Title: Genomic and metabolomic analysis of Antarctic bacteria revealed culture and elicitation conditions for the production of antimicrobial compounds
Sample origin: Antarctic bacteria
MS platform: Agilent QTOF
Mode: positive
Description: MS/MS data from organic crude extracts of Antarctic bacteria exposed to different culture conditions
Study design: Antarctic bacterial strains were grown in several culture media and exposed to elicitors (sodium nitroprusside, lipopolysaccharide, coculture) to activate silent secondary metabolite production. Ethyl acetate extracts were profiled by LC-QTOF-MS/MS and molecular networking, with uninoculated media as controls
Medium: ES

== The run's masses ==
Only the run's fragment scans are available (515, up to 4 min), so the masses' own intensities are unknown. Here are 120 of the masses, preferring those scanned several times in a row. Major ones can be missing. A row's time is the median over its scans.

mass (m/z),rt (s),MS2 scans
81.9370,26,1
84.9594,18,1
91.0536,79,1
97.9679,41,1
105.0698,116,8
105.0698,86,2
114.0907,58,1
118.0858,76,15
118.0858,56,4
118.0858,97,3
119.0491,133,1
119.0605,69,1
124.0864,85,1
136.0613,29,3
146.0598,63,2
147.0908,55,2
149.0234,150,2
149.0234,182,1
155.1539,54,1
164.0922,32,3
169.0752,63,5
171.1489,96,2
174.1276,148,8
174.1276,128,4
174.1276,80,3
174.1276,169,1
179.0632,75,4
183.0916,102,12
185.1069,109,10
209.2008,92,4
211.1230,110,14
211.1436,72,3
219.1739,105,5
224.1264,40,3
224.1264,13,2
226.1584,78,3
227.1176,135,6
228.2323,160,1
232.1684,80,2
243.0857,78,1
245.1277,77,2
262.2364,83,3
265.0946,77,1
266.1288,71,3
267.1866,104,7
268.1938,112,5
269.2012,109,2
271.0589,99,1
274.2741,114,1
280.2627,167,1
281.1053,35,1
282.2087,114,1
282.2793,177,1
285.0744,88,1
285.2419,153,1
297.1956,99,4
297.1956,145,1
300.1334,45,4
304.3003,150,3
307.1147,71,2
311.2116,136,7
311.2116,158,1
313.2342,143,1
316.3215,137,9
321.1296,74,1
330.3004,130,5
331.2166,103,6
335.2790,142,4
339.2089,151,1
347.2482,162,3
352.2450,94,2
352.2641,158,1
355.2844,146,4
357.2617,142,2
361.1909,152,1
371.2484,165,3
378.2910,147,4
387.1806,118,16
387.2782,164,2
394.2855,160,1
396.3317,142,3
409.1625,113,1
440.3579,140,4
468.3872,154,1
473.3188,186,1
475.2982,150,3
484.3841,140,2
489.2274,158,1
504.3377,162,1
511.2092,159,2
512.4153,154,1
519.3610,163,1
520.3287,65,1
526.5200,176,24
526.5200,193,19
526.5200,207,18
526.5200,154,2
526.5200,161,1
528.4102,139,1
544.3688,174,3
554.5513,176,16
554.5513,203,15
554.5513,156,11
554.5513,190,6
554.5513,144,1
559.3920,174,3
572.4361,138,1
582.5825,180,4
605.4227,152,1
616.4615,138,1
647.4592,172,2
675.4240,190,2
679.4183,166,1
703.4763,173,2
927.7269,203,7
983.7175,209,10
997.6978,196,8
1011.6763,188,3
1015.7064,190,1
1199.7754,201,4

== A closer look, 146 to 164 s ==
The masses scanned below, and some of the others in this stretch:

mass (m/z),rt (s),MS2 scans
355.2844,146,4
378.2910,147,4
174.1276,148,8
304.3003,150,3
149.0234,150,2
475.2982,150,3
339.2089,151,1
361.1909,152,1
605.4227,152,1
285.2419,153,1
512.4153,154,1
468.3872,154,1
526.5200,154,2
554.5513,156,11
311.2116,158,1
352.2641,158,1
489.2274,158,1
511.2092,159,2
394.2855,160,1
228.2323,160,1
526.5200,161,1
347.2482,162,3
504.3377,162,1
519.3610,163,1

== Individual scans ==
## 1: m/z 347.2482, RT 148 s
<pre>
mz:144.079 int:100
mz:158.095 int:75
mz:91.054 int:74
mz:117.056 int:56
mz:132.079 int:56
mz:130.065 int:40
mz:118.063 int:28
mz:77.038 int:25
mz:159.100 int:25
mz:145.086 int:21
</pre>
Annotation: Best ion formula, uncertain: C24H31N2+.
Possible structures for C24H30N2 [M+H]+ (probability):
- CC1=CC(C)(C)Nc2ccc(C3(C)CC(C)(C)Nc4ccccc43)cc21 0.16
- none of these 0.84
Fragment ions:
- 77.038 = C6H5+
- 91.054 = C7H7+
- 118.063 = C8H8N+
- 130.065 = C9H8N+
- 132.079 = C9H10N+
- 144.079 = C10H10N+
- 158.095 = C11H12N+

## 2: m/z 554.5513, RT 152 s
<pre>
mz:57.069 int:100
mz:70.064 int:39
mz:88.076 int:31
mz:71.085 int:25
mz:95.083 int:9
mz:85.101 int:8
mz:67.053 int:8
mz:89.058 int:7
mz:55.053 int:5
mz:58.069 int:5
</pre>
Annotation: Best ion formula, uncertain: C35H72NO3+.
Fragment ions:
- 55.053 = C4H7+
- 57.069 = C4H9+
- 67.053 = C5H7+
- 71.085 = C5H11+
- 85.101 = C6H13+

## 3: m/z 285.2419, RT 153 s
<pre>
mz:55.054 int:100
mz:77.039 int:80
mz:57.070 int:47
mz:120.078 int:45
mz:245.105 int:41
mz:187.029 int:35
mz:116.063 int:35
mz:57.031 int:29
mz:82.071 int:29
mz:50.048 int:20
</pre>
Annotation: C17H33O3+; most likely C17H32O3 as [M+H]+. No structure assigned. A better scan would help confirm this.
Fragment ions:
- 55.054 = C4H7+
- 57.070 = C4H9+
- 77.039 = C6H5+

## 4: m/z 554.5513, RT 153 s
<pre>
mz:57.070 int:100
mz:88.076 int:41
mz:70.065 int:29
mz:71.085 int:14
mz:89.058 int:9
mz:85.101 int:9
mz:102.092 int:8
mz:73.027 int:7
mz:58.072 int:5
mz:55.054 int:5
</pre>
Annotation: Best ion formula, uncertain: C35H72NO3+.
Fragment ions:
- 55.054 = C4H7+
- 57.070 = C4H9+
- 71.085 = C5H11+
- 73.027 = C3H5O2+
- 85.101 = C6H13+

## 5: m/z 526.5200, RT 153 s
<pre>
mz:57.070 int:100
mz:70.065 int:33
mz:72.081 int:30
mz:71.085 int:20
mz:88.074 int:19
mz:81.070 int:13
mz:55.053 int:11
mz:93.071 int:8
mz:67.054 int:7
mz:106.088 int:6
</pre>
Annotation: Composition C33H68NO3+; not identified further. A better scan would help confirm this.
Fragment ions:
- 55.053 = C4H7+
- 57.070 = C4H9+
- 67.054 = C5H7+
- 71.085 = C5H11+
- 81.070 = C6H9+
- 93.071 = C7H9+

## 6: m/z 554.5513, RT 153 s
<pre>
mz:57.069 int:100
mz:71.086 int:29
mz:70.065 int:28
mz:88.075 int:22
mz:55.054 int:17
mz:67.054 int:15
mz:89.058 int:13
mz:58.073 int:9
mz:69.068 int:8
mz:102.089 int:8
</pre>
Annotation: Best ion formula, uncertain: C35H72NO3+.
Fragment ions:
- 55.054 = C4H7+
- 57.069 = C4H9+
- 67.054 = C5H7+
- 71.086 = C5H11+

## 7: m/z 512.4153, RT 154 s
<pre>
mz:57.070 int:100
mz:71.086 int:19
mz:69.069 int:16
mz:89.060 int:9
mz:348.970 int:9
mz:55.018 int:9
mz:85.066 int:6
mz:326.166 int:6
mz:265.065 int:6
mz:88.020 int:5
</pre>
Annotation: C26H58NO8+; most likely C26H54O8 as [M+NH4]+. No structure assigned.
Possible structures for C26H54O8 [M+NH4]+ (probability):
- Dodecylheptaglycol, CCCCCCCCCCCCOCCOCCOCCOCCOCCOCCOCCO 0.48
- none of these 0.52
Fragment ions:
- 55.018 = C3H3O+
- 57.070 = C4H9+
- 69.069 = C5H9+
- 71.086 = C5H11+
- 85.066 = C5H9O+
- 89.060 = C4H9O2+

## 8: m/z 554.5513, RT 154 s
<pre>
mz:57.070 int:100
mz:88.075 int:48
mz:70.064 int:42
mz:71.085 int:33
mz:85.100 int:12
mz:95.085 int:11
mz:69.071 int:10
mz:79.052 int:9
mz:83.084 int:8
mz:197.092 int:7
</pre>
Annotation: Best ion formula, uncertain: C35H72NO3+.
Fragment ions:
- 57.070 = C4H9+
- 71.085 = C5H11+
- 83.084 = C6H11+
- 85.100 = C6H13+
- 95.085 = C7H11+

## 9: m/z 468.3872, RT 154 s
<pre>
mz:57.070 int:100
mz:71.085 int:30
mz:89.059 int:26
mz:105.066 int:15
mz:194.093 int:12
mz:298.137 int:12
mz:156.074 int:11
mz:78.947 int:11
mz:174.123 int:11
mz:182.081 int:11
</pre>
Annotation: Best ion formula, uncertain: C24H54NO7+.
Possible structures for C24H50O7 [M+NH4]+ (probability):
- Hexaethylene glycol monododecyl ether, CCCCCCCCCCCCOCCOCCOCCOCCOCCOCCO 0.38
- none of these 0.62
Fragment ions:
- 57.070 = C4H9+
- 71.085 = C5H11+

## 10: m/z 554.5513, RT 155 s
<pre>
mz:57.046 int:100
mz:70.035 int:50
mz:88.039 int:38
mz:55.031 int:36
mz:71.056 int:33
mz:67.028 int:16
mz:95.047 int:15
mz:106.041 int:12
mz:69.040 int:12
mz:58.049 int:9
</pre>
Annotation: Best ion formula, uncertain: C35H72NO3+. A better scan would help confirm this. Much of the strong signal is not assigned to this ion.

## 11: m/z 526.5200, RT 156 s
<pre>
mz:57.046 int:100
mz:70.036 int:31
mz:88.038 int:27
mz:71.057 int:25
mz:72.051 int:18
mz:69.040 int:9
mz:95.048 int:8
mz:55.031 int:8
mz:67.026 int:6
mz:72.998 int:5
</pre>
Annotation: Composition C33H68NO3+; not identified further. A better scan would help confirm this. Much of the strong signal is not assigned to this ion.

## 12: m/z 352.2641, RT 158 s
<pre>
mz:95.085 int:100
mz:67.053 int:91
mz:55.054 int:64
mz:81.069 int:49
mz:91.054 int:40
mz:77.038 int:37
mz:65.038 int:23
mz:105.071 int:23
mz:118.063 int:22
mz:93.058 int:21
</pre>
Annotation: Small ions: 91.054 C7H7+, 55.054 C4H7+. Often a marker: 91.054 (benzyl or tropylium); isomers are possible. Ranked ion formulas (unconfirmed): C21H38NOS+ 0.21. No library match.

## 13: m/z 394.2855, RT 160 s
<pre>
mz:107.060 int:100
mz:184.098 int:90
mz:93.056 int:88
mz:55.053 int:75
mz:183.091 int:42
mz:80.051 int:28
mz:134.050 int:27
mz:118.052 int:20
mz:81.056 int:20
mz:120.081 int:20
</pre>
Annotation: Small ions: 120.081 C8H10N+, 80.051 C5H6N+, 55.053 C4H7+. Often a marker: 120.081 (phenylalanine immonium); isomers are possible. No confident formula. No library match.

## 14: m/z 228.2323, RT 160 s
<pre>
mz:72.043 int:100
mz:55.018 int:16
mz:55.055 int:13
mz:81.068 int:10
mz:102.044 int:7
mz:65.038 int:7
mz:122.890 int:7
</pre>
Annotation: C14H30NO+; most likely C14H29NO as [M+H]+. No structure assigned. A better scan would help confirm this.
Fragment ions:
- 55.018 = C3H3O+
- 55.055 = C4H7+
- 65.038 = C5H5+
- 72.043 = C3H6NO+
- 81.068 = C6H9+

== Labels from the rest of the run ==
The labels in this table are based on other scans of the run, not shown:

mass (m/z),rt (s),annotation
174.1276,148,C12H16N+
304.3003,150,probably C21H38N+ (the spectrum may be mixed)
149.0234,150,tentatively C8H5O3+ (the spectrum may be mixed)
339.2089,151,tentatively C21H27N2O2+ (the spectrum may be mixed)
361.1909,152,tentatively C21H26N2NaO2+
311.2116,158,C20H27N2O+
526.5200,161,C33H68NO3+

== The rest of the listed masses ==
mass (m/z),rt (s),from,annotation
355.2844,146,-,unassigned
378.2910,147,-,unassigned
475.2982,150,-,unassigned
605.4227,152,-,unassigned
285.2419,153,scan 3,probably C17H32O3 [M+H]+
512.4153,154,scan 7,probably C26H54O8 [M+NH4]+
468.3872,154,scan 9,tentatively C24H54NO7+
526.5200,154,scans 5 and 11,probably C33H68NO3+
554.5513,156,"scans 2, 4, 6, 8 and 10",tentatively C35H72NO3+
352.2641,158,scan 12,unassigned
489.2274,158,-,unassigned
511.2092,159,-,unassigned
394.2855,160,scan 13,unassigned
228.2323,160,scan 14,probably C14H29NO [M+H]+
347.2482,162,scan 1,tentatively C24H31N2+
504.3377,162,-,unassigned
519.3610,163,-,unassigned